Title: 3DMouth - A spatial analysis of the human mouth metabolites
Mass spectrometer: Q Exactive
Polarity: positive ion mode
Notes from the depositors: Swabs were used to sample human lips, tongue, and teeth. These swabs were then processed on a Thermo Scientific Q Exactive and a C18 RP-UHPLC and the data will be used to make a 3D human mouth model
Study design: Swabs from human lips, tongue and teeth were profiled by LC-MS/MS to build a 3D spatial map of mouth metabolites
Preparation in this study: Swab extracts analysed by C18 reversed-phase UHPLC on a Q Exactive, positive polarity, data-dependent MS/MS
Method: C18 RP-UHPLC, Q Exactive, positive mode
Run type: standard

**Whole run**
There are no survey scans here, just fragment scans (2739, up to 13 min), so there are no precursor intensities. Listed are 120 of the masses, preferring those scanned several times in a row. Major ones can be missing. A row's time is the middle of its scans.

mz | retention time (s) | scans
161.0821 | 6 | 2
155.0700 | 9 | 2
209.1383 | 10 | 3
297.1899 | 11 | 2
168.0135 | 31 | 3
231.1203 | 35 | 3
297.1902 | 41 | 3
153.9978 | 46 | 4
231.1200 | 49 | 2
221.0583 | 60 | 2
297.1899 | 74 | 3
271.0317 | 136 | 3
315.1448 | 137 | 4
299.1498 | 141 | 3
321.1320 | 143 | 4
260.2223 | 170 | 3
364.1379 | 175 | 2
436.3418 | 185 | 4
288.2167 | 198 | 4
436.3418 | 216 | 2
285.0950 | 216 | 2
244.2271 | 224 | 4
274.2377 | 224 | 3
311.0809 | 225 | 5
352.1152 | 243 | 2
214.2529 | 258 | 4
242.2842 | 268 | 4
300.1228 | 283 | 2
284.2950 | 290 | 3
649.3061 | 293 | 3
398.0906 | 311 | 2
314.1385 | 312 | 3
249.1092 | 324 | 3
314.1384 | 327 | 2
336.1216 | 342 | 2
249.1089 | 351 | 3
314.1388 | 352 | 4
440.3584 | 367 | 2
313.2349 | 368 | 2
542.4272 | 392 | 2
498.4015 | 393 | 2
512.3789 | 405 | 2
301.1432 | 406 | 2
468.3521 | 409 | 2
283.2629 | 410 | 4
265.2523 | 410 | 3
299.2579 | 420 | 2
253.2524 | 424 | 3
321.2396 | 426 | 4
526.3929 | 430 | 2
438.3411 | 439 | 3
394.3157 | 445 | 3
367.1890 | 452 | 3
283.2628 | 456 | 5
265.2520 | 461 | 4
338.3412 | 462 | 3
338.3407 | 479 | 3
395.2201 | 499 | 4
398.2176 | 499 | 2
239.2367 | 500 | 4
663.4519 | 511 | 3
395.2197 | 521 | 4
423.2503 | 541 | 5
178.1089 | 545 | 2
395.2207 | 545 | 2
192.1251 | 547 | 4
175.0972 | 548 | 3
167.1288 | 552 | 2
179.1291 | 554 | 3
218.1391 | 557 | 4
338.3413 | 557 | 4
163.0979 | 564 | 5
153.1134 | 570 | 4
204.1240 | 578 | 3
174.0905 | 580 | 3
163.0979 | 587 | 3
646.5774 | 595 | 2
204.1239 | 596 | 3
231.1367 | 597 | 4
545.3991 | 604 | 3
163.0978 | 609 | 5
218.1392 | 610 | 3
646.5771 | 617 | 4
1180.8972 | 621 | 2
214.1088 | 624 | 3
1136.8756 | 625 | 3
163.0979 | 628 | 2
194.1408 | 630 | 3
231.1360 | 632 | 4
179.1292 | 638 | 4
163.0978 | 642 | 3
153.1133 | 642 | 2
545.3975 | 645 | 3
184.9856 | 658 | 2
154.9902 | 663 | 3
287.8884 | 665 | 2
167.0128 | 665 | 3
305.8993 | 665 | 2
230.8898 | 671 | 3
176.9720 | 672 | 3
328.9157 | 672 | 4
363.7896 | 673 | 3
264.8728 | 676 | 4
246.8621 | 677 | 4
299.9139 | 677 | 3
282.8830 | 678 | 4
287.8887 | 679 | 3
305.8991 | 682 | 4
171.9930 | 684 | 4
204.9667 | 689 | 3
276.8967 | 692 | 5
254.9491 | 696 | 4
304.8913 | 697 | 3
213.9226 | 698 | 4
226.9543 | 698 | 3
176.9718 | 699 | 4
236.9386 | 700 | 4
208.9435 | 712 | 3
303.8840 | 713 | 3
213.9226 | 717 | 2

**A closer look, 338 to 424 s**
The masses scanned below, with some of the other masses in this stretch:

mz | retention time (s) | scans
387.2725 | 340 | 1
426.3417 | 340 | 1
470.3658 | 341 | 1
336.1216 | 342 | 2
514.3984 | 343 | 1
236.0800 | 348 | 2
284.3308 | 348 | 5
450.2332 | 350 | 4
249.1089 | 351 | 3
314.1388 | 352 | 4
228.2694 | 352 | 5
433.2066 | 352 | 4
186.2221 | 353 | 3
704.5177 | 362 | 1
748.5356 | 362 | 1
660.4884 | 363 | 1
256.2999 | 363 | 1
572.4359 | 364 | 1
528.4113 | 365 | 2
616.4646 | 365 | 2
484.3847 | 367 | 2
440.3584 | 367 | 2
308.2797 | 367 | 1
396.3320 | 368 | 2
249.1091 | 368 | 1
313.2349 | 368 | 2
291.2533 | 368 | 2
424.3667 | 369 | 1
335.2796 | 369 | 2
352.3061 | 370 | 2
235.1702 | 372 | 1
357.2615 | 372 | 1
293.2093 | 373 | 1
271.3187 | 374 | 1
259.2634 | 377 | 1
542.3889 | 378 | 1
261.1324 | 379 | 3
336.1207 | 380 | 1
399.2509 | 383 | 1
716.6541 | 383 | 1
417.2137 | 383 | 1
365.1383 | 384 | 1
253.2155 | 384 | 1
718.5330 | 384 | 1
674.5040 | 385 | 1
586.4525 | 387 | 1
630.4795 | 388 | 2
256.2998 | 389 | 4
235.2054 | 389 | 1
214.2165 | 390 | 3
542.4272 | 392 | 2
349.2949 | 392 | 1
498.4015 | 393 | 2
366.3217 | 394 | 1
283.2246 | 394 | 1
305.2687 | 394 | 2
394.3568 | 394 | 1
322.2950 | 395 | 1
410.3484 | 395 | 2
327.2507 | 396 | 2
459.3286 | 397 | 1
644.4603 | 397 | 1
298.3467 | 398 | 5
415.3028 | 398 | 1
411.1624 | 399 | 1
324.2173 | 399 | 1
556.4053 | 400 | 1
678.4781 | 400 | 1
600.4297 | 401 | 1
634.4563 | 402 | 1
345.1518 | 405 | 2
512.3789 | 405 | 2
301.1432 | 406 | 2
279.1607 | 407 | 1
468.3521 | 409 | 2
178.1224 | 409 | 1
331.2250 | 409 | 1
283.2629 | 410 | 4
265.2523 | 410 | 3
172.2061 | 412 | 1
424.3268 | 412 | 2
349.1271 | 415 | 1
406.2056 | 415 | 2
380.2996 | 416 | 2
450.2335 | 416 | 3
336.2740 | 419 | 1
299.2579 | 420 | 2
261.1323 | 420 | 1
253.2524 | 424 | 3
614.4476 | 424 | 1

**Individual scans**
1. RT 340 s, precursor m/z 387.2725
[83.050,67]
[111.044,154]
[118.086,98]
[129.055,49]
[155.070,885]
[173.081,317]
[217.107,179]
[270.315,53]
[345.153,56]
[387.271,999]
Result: Ion C19H40NaO6+, likely [M+Na]+ of C19H40O6; structure open. Likely class: Organooxygen compounds. Another ion of the same compound would help confirm this.
Assigned peaks:
83.050 C5H7O+
111.044 C6H7O2+
217.107 C8H18NaO5+ (loss of C11H22O)
387.271 C19H40NaO6+ precursor

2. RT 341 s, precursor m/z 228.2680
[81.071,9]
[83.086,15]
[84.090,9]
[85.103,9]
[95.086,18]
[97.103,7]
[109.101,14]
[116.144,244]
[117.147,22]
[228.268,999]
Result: Ion formula C15H34N+; adduct and structure open. Likely class: Organonitrogen compounds.
Assigned peaks:
83.086 C6H11+
116.144 C7H18N+ (loss of C8H16)
228.268 C15H34N+ precursor

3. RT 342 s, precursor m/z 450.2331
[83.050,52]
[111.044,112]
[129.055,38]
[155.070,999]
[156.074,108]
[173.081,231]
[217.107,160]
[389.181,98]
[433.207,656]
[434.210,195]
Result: Likely 1,4,7,14,17,20-hexaoxacyclohexacosane-8,13,21,26-tetrone, O=C1CCCCC(=O)OCCOCCOC(=O)CCCCC(=O)OCCOCCO1 (C20H32O10, [M+NH4]+).
Chance of each structure for C20H32O10 [M+NH4]+:
1,4,7,14,17,20-hexaoxacyclohexacosane-8,13,21,26-tetrone, O=C1CCCCC(=O)OCCOCCOC(=O)CCCCC(=O)OCCOCCO1 (74%)
none of these (26%)
Assigned peaks:
83.050 C5H7O+
111.044 C6H7O2+
155.070 C8H11O3+
173.081 C8H13O4+
217.107 C10H17O5+
389.181 C18H29O9+ (loss of C2H7NO)
433.207 C20H33O10+ (loss of NH3)

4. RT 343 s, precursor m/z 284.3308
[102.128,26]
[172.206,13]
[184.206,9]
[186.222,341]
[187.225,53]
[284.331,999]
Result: Best ion formula, uncertain: C19H42N+.
Assigned peaks:
102.128 C6H16N+ (loss of C13H26)
186.222 C12H28N+ (loss of C7H14)
284.331 C19H42N+ precursor

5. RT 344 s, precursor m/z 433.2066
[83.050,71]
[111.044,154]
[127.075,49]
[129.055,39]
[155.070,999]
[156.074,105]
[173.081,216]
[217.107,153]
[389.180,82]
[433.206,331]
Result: Tentatively 1,4,7,14,17,20-hexaoxacyclohexacosane-8,13,21,26-tetrone, O=C1CCCCC(=O)OCCOCCOC(=O)CCCCC(=O)OCCOCCO1 (C20H32O10, [M+H]+).
Chance of each structure for C20H32O10 [M+H]+:
1,4,7,14,17,20-hexaoxacyclohexacosane-8,13,21,26-tetrone, O=C1CCCCC(=O)OCCOCCOC(=O)CCCCC(=O)OCCOCCO1 (67%)
none of these (33%)
Assigned peaks:
83.050 C5H7O+
111.044 C6H7O2+
127.075 C7H11O2+
155.070 C8H11O3+
173.081 C8H13O4+
217.107 C10H17O5+
389.180 C18H29O9+ (loss of C2H4O)
433.206 C20H33O10+ precursor

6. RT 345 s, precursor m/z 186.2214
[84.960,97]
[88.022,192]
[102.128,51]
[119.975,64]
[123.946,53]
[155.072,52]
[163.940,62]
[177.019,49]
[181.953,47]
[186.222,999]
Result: Best ion formula, uncertain: C12H28N+. May be an in-source fragment.

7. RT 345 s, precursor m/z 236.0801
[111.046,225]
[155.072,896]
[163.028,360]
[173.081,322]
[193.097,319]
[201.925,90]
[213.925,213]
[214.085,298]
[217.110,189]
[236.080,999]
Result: Formula: undetermined. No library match.

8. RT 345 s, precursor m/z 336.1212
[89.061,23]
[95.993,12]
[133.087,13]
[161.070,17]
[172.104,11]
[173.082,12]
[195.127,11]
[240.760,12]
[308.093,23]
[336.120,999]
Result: Tentatively Coumarin 314, CCOC(=O)c1cc2cc3c4c(c2oc1=O)CCCN4CCC3 (C18H19NO4, [M+Na]+). A better scan would help confirm this.
Chance of each structure for C18H19NO4 [M+Na]+:
Coumarin 314, CCOC(=O)c1cc2cc3c4c(c2oc1=O)CCCN4CCC3 (63%)
none of these (37%)
Assigned peaks:
173.082 C8H13O4+ (loss of C10H6NNa)
308.093 C16H15NNaO4+ (loss of C2H4)
336.120 C18H19NNaO4+ precursor

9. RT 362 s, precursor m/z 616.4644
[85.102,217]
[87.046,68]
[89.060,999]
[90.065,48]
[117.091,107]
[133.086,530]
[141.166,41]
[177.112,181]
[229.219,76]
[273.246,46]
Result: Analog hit: Polidocanol | CCCCCCCCCCCCOCCOCCOCCOCCOCCOCCOCCOCCOCCO | [M+NH4]+ | delta +15.9949 | +O. Likely C30H62O11, observed as [M+NH4]+. Most simply an extra oxygen (hydroxylated or oxidized form), position undetermined. The scaffold is a hypothesis.
Assigned peaks:
85.102 C6H13+
87.046 C4H7O2+
89.060 C4H9O2+
117.091 C6H13O2+
133.086 C6H13O3+
177.112 C8H17O4+
229.219 C14H29O2+
273.246 C16H33O3+

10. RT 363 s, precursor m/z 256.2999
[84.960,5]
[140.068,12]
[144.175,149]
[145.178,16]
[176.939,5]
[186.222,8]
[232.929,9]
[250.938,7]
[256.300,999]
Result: Ion formula C17H38N+; adduct and structure open.
Assigned peaks:
144.175 C9H22N+ (loss of C8H16)
186.222 C12H28N+ (loss of C5H10)
256.300 C17H38N+ precursor

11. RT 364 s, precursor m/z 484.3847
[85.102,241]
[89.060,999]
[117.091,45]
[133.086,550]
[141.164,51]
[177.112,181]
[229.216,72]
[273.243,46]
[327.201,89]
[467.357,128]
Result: Ion C24H54NO8+, likely [M+NH4]+ of C24H50O8; structure open.
Chance of each structure for C24H50O8 [M+NH4]+:
CCCCCCCCCCOCCOCCOCCOCCOCCOCCOCCO (50%)
none of these (50%)
Assigned peaks:
85.102 C6H13+
89.060 C4H9O2+
117.091 C6H13O2+
133.086 C6H13O3+
141.164 C10H21+
177.112 C8H17O4+
229.216 C14H29O2+
327.201 C14H31O8+ (loss of C10H23N)
467.357 C24H51O8+ (loss of NH3)

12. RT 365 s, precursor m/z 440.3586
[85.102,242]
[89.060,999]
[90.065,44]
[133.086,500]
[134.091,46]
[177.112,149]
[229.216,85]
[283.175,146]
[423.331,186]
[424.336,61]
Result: Ion C22H50NO7+, likely [M+NH4]+ of C22H46O7; structure open.
Chance of each structure for C22H46O7 [M+NH4]+:
CCCCCCCCCCOCCOCCOCCOCCOCCOCCO (45%)
CC(C)CCCCCCCOCCOCCOCCOCCOCCOCCO (6%)
none of these (49%)
Assigned peaks:
85.102 C6H13+
89.060 C4H9O2+
133.086 C6H13O3+
177.112 C8H17O4+
229.216 C14H29O2+
283.175 C12H27O7+ (loss of C10H23N)
423.331 C22H47O7+ (loss of NH3)

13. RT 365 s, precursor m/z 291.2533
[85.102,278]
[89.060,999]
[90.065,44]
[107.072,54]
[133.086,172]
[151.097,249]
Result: Ion C16H35O4+, likely [M+H]+ of C16H34O4; structure open.
Assigned peaks:
85.102 C6H13+
107.072 C4H11O3+ (loss of C12H24O)
151.097 C6H15O4+ (loss of C10H20)

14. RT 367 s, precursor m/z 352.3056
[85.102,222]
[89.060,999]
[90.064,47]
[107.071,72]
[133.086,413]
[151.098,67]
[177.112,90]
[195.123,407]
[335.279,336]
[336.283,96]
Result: Ion C18H42NO5+, likely [M+NH4]+ of C18H38O5; structure open. Likely class: Organooxygen compounds.
Chance of each structure for C18H38O5 [M+NH4]+:
2-[2-[2-(2-decoxyethoxy)ethoxy]ethoxy]ethanol, CCCCCCCCCCOCCOCCOCCOCCO (37%)
2-[2-[2-[2-(8-methylnonoxy)ethoxy]ethoxy]ethoxy]ethanol, CC(C)CCCCCCCOCCOCCOCCOCCO (5%)
none of these (58%)
Assigned peaks:
85.102 C6H13+
107.071 C4H11O3+
151.098 C6H15O4+
195.123 C8H19O5+ (loss of C10H23N)
335.279 C18H39O5+ (loss of NH3)

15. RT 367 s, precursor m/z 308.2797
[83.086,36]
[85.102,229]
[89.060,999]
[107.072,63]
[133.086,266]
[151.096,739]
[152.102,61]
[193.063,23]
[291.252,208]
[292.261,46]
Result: Elutes with scan 13, and together they fit one molecule, C16H34O4, as [M+H]+ there and [M+NH4]+ here. Tentatively 2-[2-(2-decoxyethoxy)ethoxy]ethanol, CCCCCCCCCCOCCOCCOCCO or a related isomer (C16H34O4, [M+NH4]+).
Assigned peaks:
85.102 C6H13+
107.072 C4H11O3+
151.096 C6H15O4+ (loss of C10H23N)
291.252 C16H35O4+ (loss of NH3)

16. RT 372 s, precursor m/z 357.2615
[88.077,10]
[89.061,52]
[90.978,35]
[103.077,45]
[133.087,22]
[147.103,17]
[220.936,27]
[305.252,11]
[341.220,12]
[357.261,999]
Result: Appears at about the same time as scan 14, and together they fit one molecule, C18H38O5, as [M+NH4]+ there and [M+Na]+ here. Tentatively 2-[2-[2-(2-decoxyethoxy)ethoxy]ethoxy]ethanol, CCCCCCCCCCOCCOCCOCCOCCO or a related isomer (C18H38O5, [M+Na]+). Another ion of the same compound would help confirm this.
Assigned peaks:
103.077 C5H11O2+
147.103 C7H15O3+
357.261 C18H38NaO5+ precursor

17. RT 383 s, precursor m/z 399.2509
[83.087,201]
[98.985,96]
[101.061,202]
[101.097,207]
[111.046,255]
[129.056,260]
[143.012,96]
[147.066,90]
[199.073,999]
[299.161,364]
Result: Level 3: C18H39O7P | [M+H]+ | Tri(butoxyethyl)phosphate or isomer | CCCCOCCOP(=O)(OCCOCCCC)OCCOCCCC.
Assigned peaks:
83.087 C6H11+
98.985 H4O4P+
101.097 C6H13O+
199.073 C6H16O5P+
299.161 C12H28O6P+ (loss of C6H12O)

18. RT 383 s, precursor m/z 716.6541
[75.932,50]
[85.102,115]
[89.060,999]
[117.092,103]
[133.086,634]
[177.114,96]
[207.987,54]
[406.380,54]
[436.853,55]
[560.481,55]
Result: Fragments with one fitting formula: 89.060 C4H9O2+, 85.102 C6H13+. Commonly read as 89.060 (polyethylene glycol unit), though other structures fit. Formula: undetermined. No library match.

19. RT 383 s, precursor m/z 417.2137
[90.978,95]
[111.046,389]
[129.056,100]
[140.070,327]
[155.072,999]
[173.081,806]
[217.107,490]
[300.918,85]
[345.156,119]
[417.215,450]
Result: Ion C20H33O9+, likely [M+H]+ of C20H32O9; structure open.
Chance of each structure for C20H32O9 [M+H]+:
O=C1CCCCC(=O)OCCOCCOC(=O)CCCCC(=O)OCCCCO1 (in silico) (12%)
CC1CCOC(=O)CCCCC(=O)OCCOCCOC(=O)CCCCC(=O)O1 (in silico) (3%)
none of these (85%)
Assigned peaks:
111.046 C6H7O2+
129.056 C6H9O3+
155.072 C8H11O3+
173.081 C8H13O4+
217.107 C10H17O5+
345.156 C16H25O8+ (loss of C4H8O)
417.215 C20H33O9+ precursor

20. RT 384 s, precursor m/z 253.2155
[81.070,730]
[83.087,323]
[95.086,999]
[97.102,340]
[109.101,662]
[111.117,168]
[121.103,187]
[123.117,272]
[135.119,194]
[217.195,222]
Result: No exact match. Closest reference: FA 20:2 ([M+H]+ 309.2788), shifted by -56.0626 (-C4H8). That gives C16H28O2 ([M+H]+). Suggests C4H8 fewer (shorter chain). Treat the relationship as a lead only.
Assigned peaks:
81.070 C6H9+ (loss of C10H20O2)
83.087 C6H11+ (loss of C10H18O2)
95.086 C7H11+ (loss of C9H18O2)
97.102 C7H13+ (loss of C9H16O2)
109.101 C8H13+ (loss of C8H16O2)
111.117 C8H15+ (loss of C8H14O2)
121.103 C9H13+ (loss of C7H16O2)
123.117 C9H15+ (loss of C7H14O2)
135.119 C10H15+ (loss of C6H14O2)
217.195 C16H25+ (loss of 2 H2O)

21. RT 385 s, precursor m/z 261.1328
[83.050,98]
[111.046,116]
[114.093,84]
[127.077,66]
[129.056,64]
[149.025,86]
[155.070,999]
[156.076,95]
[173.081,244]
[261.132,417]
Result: Ion formula C12H21O6+; adduct and structure open. May be an in-source fragment.
Assigned peaks:
83.050 C5H7O+ (loss of C7H14O5)
111.046 C6H7O2+ (loss of C6H14O4)
127.077 C7H11O2+ (loss of C5H10O4)
129.056 C6H9O3+ (loss of C6H12O3)
155.070 C8H11O3+ (loss of C4H10O3)
173.081 C8H13O4+ (loss of C4H8O2)
261.132 C12H21O6+ precursor

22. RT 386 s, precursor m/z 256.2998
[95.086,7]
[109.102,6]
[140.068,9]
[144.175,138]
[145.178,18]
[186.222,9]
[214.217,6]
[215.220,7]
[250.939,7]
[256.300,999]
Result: Ion formula C17H38N+; adduct and structure open.
Assigned peaks:
144.175 C9H22N+ (loss of C8H16)
186.222 C12H28N+ (loss of C5H10)
256.300 C17H38N+ precursor

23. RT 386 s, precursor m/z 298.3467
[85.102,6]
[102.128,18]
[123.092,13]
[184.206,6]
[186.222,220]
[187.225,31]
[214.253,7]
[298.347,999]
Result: Ion formula C20H44N+; adduct and structure open. Likely class: Organonitrogen compounds.
Assigned peaks:
102.128 C6H16N+ (loss of C14H28)
186.222 C12H28N+ (loss of C8H16)
298.347 C20H44N+ precursor

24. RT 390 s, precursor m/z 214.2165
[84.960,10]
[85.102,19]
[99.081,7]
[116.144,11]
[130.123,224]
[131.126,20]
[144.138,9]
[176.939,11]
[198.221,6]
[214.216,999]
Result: Ion C13H28NO+, likely [M+H]+ of C13H27NO; structure open.
Assigned peaks:
85.102 C6H13+ (loss of C7H15NO)
116.144 C7H18N+ (loss of C6H10O)
130.123 C7H16NO+ (loss of C6H12)
144.138 C8H18NO+ (loss of C5H10)
214.216 C13H28NO+ precursor

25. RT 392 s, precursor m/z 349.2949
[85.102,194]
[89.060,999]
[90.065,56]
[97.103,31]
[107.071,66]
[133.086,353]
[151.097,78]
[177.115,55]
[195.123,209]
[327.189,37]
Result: Ion C19H41O5+, likely [M+H]+ of C19H40O5; structure open. Likely class: Organooxygen compounds.
Chance of each structure for C19H40O5 [M+H]+:
2-[2-[2-(2-undecoxyethoxy)ethoxy]ethoxy]ethanol, CCCCCCCCCCCOCCOCCOCCOCCO (43%)
2-[2-[2-[2-(3-methyldecoxy)ethoxy]ethoxy]ethoxy]ethanol, CCCCCCCC(C)CCOCCOCCOCCOCCO (6%)
2-[2-[2-[2-(2-methyldecoxy)ethoxy]ethoxy]ethoxy]ethanol, CCCCCCCCC(C)COCCOCCOCCOCCO (5%)
2-[2-[2-[2-(9-methyldecoxy)ethoxy]ethoxy]ethoxy]ethanol, CC(C)CCCCCCCCOCCOCCOCCOCCO (4%)
2-[2-[2-[2-(4-methyldecoxy)ethoxy]ethoxy]ethoxy]ethanol, CCCCCCC(C)CCCOCCOCCOCCOCCO (3%)
none of these (39%)
Assigned peaks:
85.102 C6H13+
107.071 C4H11O3+
151.097 C6H15O4+ (loss of C13H26O)
195.123 C8H19O5+ (loss of C11H22)

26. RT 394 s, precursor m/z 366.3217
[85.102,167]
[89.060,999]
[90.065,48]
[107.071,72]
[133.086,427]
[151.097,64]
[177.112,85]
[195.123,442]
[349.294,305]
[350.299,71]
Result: Comes out with scan 25, and the two masses fit one molecule, C19H40O5, as [M+H]+ there and [M+NH4]+ here. So this ion is probably C19H44NO5+.
Chance of each structure for C19H40O5 [M+NH4]+:
2-[2-[2-(2-undecoxyethoxy)ethoxy]ethoxy]ethanol, CCCCCCCCCCCOCCOCCOCCOCCO (49%)
none of these (51%)
Assigned peaks:
85.102 C6H13+
107.071 C4H11O3+
151.097 C6H15O4+
195.123 C8H19O5+ (loss of C11H25N)
349.294 C19H41O5+ (loss of NH3)

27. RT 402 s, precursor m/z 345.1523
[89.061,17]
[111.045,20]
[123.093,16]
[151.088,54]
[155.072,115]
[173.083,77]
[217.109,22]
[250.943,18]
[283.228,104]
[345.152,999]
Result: Ion formula C14H26NaO8+; adduct and structure open. Likely class: Fatty Acyls. Another ion of the same compound would help confirm this.
Assigned peaks:
89.061 C4H9O2+
111.045 C6H7O2+
155.072 C8H11O3+
173.083 C8H13O4+ (loss of C6H13NaO4)
217.109 C10H17O5+ (loss of C4H9NaO3)
345.152 C14H26NaO8+ precursor

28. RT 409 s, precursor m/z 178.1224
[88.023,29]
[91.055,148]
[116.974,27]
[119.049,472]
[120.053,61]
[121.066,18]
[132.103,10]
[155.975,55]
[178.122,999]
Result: Ion formula C11H16NO+; adduct and structure open. A better scan would help confirm this.
Assigned peaks:
91.055 C7H7+ (loss of C4H9NO)
119.049 C8H7O+ (loss of C3H9N)
178.122 C11H16NO+ precursor

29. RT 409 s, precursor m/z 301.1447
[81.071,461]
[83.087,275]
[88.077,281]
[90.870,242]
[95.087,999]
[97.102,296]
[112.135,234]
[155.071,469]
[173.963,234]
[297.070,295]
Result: Ion C16H22NaO4+, likely [M+Na]+ of C16H22O4; structure open. A better scan would help confirm this.
Assigned peaks:
81.071 C6H9+
83.087 C6H11+
95.087 C7H11+
97.102 C7H13+
155.071 C8H11O3+ (loss of C8H11NaO)

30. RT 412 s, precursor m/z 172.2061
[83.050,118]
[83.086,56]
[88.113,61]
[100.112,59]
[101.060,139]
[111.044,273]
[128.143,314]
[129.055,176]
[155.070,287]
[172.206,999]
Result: Best ion formula, uncertain: C11H26N+. The call may need more than this one scan.

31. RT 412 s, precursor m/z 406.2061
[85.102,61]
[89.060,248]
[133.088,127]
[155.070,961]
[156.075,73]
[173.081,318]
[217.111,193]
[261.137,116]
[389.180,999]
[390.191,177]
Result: Tentatively 1,4,7,14,17-pentaoxacyclotricosane-8,13,18,23-tetrone, O=C1CCCCC(=O)OCCOC(=O)CCCCC(=O)OCCOCCO1 or a related isomer (C18H28O9, [M+NH4]+).
Chance of each structure for C18H28O9 [M+NH4]+:
1,4,7,14,17-pentaoxacyclotricosane-8,13,18,23-tetrone, O=C1CCCCC(=O)OCCOC(=O)CCCCC(=O)OCCOCCO1 (36%)
none of these (64%)
Assigned peaks:
85.102 C6H13+
89.060 C4H9O2+
133.088 C6H13O3+
155.070 C8H11O3+
173.081 C8H13O4+
389.180 C18H29O9+ (loss of NH3)

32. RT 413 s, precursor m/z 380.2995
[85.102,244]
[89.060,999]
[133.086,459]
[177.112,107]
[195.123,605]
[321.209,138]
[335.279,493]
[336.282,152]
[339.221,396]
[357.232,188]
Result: Ion C19H42NO6+, likely [M+NH4]+ of C19H38O6; structure open. Likely class: Carboxylic acids and derivatives. A better scan would help confirm this.
Chance of each structure for C19H38O6 [M+NH4]+:
CCCCCCCCCCOCCOCCOCCOCCOC=O (in silico) (17%)
none of these (83%)
Assigned peaks:
85.102 C6H13+
89.060 C4H9O2+
133.086 C6H13O3+
177.112 C8H17O4+
195.123 C8H19O5+ (loss of C11H23NO)
335.279 C18H39O5+ (loss of CH3NO)

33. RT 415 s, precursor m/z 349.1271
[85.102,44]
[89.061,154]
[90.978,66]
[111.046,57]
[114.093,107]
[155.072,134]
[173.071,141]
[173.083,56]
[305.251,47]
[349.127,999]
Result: Fragments with one fitting formula: 89.061 C4H9O2+, 85.102 C6H13+. Commonly read as 89.061 (polyethylene glycol unit), though other structures fit. Formula: undetermined. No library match.

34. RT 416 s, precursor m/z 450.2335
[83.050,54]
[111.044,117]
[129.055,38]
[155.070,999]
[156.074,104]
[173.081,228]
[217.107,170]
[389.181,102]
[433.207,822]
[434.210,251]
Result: Likely 1,4,7,14,17,20-hexaoxacyclohexacosane-8,13,21,26-tetrone, O=C1CCCCC(=O)OCCOCCOC(=O)CCCCC(=O)OCCOCCO1 (C20H32O10, [M+NH4]+).
Chance of each structure for C20H32O10 [M+NH4]+:
1,4,7,14,17,20-hexaoxacyclohexacosane-8,13,21,26-tetrone, O=C1CCCCC(=O)OCCOCCOC(=O)CCCCC(=O)OCCOCCO1 (74%)
none of these (26%)
Assigned peaks:
83.050 C5H7O+
111.044 C6H7O2+
155.070 C8H11O3+
173.081 C8H13O4+
217.107 C10H17O5+
389.181 C18H29O9+ (loss of C2H7NO)
433.207 C20H33O10+ (loss of NH3)

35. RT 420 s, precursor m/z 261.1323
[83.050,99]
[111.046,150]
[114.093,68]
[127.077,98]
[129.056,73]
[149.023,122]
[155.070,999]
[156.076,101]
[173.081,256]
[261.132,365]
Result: Probably not a sample metabolite as such: magnesium adduct ion, MgC12H19N3O2+.

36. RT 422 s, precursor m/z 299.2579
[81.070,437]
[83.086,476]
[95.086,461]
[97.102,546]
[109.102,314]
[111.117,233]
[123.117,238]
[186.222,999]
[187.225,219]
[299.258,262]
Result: Ion C18H35O3+, likely [M+H]+ of C18H34O3; structure open.
Chance of each structure for C18H34O3 [M+H]+:
FA 18:1+1O, CCCCCCCCC1OC1CCCCCCCC(=O)O (10%)
none of these (90%)
Assigned peaks:
81.070 C6H9+
83.086 C6H11+
95.086 C7H11+
97.102 C7H13+
109.102 C8H13+ (loss of C10H22O3)
111.117 C8H15+ (loss of C10H20O3)
123.117 C9H15+ (loss of C9H20O3)
299.258 C18H35O3+ precursor

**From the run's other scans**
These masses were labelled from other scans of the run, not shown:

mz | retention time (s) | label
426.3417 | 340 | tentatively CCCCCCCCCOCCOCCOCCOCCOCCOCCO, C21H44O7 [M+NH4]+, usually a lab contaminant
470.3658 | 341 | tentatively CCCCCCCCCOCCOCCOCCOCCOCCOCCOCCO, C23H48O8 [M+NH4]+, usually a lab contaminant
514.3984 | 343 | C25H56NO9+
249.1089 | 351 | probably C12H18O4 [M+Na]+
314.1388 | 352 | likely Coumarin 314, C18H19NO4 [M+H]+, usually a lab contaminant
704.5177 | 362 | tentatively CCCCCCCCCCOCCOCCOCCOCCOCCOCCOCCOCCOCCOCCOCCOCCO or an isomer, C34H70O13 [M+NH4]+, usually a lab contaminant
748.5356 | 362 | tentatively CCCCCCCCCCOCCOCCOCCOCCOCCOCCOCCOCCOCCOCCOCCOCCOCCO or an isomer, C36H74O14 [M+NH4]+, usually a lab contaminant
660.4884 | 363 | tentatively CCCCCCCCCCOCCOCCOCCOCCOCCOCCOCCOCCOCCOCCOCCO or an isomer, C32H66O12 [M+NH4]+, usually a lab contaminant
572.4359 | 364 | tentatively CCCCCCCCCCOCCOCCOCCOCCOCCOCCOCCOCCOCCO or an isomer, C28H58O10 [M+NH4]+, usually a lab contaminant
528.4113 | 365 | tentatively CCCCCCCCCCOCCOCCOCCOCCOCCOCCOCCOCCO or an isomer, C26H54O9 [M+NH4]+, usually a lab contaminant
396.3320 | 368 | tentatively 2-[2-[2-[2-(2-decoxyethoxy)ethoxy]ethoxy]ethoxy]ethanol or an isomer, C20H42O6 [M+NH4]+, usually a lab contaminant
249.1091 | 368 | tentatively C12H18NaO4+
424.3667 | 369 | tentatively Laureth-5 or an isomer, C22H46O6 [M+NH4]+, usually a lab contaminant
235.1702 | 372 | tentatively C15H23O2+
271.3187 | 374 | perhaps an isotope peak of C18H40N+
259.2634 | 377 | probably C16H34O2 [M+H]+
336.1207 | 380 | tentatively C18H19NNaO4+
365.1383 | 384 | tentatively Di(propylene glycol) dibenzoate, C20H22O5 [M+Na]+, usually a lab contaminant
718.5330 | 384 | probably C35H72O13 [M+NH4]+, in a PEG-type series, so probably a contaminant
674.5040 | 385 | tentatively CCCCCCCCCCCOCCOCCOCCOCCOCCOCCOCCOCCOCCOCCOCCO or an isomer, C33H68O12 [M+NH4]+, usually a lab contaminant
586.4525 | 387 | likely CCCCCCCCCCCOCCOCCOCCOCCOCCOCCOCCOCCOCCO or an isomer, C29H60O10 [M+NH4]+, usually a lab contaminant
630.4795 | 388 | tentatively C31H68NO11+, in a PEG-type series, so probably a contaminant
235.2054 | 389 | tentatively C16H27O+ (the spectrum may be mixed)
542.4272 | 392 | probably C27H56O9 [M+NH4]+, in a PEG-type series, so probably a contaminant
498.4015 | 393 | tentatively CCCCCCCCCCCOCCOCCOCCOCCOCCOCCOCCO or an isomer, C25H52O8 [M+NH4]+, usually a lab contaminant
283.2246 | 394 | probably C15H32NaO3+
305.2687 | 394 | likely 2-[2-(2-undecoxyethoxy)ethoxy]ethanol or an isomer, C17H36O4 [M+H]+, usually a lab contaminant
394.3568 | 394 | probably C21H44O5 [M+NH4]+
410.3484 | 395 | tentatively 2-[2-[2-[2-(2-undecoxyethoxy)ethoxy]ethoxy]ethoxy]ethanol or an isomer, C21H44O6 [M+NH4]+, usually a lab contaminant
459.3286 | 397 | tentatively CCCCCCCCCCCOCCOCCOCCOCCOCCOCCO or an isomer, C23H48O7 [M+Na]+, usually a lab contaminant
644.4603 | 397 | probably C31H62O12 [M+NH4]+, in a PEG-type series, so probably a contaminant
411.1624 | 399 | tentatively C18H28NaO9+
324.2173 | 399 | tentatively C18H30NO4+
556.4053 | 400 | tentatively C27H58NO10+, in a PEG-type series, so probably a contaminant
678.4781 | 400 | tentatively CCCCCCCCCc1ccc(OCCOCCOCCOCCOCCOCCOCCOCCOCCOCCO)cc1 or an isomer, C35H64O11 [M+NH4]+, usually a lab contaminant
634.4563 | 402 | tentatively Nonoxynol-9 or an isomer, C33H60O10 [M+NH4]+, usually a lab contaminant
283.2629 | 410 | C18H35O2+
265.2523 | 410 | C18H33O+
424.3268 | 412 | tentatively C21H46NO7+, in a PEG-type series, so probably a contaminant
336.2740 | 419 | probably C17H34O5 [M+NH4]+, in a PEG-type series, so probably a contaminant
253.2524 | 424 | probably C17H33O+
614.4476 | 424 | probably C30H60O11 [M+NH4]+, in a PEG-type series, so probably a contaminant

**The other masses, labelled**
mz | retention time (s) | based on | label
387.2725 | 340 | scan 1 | probably C19H40O6 [M+Na]+
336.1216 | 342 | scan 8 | tentatively Coumarin 314, C18H19NO4 [M+Na]+, usually a lab contaminant
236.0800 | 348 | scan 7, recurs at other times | unassigned (perhaps background, or a peak's tail)
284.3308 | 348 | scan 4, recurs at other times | tentatively C19H42N+ (perhaps background, or a peak's tail)
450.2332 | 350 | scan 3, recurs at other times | likely 1,4,7,14,17,20-hexaoxacyclohexacosane-8,13,21,26-tetrone, C20H32O10 [M+NH4]+, usually a lab contaminant (perhaps background, or a peak's tail)
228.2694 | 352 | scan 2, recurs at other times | C15H34N+ (perhaps background, or a peak's tail)
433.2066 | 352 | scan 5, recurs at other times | tentatively 1,4,7,14,17,20-hexaoxacyclohexacosane-8,13,21,26-tetrone, C20H32O10 [M+H]+, usually a lab contaminant (perhaps background, or a peak's tail)
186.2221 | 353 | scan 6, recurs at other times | tentatively C12H28N+ (perhaps background, or a peak's tail)
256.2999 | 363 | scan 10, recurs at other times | C17H38N+ (perhaps background, or a peak's tail)
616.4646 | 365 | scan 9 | probably C30H62O11 [M+NH4]+, in a PEG-type series, so probably a contaminant
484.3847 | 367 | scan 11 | probably C24H50O8 [M+NH4]+, in a PEG-type series, so probably a contaminant
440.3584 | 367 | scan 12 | probably C22H46O7 [M+NH4]+, in a PEG-type series, so probably a contaminant
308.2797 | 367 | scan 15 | tentatively 2-[2-(2-decoxyethoxy)ethoxy]ethanol or an isomer, C16H34O4 [M+NH4]+, usually a lab contaminant
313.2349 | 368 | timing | probably [M+Na]+ of the molecule that gives 308.2797 (tentatively 2-[2-(2-decoxyethoxy)ethoxy]ethanol or an isomer), usually a lab contaminant
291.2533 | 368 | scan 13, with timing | probably [M+H]+ of the molecule that gives 308.2797 (tentatively 2-[2-(2-decoxyethoxy)ethoxy]ethanol or an isomer), usually a lab contaminant
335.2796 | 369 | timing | probably [M+H]+ of the molecule that gives 357.2615 (C18H38O5), usually a lab contaminant
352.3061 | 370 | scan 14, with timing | probably [M+NH4]+ of the molecule that gives 357.2615 (C18H38O5), usually a lab contaminant
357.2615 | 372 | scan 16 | tentatively 2-[2-[2-(2-decoxyethoxy)ethoxy]ethoxy]ethanol or an isomer, C18H38O5 [M+Na]+, usually a lab contaminant
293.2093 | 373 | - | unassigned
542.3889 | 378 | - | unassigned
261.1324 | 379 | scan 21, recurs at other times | probably C12H21O6+ (perhaps background, or a peak's tail)
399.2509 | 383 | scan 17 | tentatively Tri(butoxyethyl)phosphate or an isomer, C18H39O7P [M+H]+, usually a lab contaminant
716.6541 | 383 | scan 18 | unassigned
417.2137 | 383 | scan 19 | probably C20H32O9 [M+H]+
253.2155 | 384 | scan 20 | probably C16H28O2 [M+H]+
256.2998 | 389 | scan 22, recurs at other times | C17H38N+ (perhaps background, or a peak's tail)
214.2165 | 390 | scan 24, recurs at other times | probably C13H27NO [M+H]+ (perhaps background, or a peak's tail)
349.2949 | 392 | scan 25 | probably C19H40O5 [M+H]+
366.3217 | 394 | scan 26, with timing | probably [M+NH4]+ of the molecule that gives 349.2949 (C19H40O5)
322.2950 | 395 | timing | probably [M+NH4]+ of the molecule that gives 305.2687 (likely 2-[2-(2-undecoxyethoxy)ethoxy]ethanol or an isomer), usually a lab contaminant
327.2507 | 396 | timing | probably [M+Na]+ of the molecule that gives 305.2687 (likely 2-[2-(2-undecoxyethoxy)ethoxy]ethanol or an isomer), usually a lab contaminant
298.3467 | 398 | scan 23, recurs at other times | C20H44N+ (perhaps background, or a peak's tail)
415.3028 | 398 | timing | probably [M+Na]+ of the molecule that gives 410.3484 (C21H44O6), usually a lab contaminant
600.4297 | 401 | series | likely a PEG-type polymer or detergent, one of a series 44.026 Da apart in neutral mass
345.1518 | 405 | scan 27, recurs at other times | probably C14H26NaO8+ (perhaps background, or a peak's tail)
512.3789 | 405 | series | likely a PEG-type polymer or detergent, one of a series 44.026 Da apart in neutral mass
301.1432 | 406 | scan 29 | probably C16H22O4 [M+Na]+
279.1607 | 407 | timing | probably [M+H]+ of the molecule that gives 301.1432 (C16H22O4)
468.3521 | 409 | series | likely a PEG-type polymer or detergent, one of a series 44.026 Da apart in neutral mass
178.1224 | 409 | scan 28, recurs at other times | probably C11H16NO+ (perhaps background, or a peak's tail)
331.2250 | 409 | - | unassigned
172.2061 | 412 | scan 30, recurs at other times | tentatively C11H26N+ (perhaps background, or a peak's tail)
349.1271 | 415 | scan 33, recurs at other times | unassigned (perhaps background, or a peak's tail)
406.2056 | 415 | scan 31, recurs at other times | tentatively 1,4,7,14,17-pentaoxacyclotricosane-8,13,18,23-tetrone or an isomer, C18H28O9 [M+NH4]+, usually a lab contaminant (perhaps background, or a peak's tail)
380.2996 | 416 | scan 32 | probably C19H38O6 [M+NH4]+, in a PEG-type series, so probably a contaminant
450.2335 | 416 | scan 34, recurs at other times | likely 1,4,7,14,17,20-hexaoxacyclohexacosane-8,13,21,26-tetrone, C20H32O10 [M+NH4]+, usually a lab contaminant (perhaps background, or a peak's tail)
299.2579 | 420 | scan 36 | probably C18H34O3 [M+H]+
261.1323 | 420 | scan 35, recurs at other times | probably a magnesium adduct ion (perhaps background, or a peak's tail)

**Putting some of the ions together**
- At 367 s, 3 masses probably come from one molecule, tentatively 2-[2-(2-decoxyethoxy)ethoxy]ethanol or an isomer (C16H34O4), usually a lab contaminant: 308.2797 [M+NH4]+, 291.2533 [M+H]+ and 313.2349 [M+Na]+.
- At 372 s, 3 masses probably come from one molecule, tentatively 2-[2-[2-(2-decoxyethoxy)ethoxy]ethoxy]ethanol or an isomer (C18H38O5), usually a lab contaminant: 357.2615 [M+Na]+, 335.2796 [M+H]+ and 352.3061 [M+NH4]+.
- At 392 s, 2 masses probably come from one molecule, C19H40O5: 349.2949 [M+H]+ and 366.3217 [M+NH4]+.
- At 394 s, 3 masses probably come from one molecule, likely 2-[2-(2-undecoxyethoxy)ethoxy]ethanol or an isomer (C17H36O4), usually a lab contaminant: 305.2687 [M+H]+, 327.2507 [M+Na]+ and 322.2950 [M+NH4]+.
- At 395 s, 2 masses probably come from one molecule, tentatively 2-[2-[2-[2-(2-undecoxyethoxy)ethoxy]ethoxy]ethoxy]ethanol or an isomer (C21H44O6), usually a lab contaminant: 410.3484 [M+NH4]+ and 415.3028 [M+Na]+.
- At 406 s, 2 masses probably come from one molecule, C16H22O4: 301.1432 [M+Na]+ and 279.1607 [M+H]+.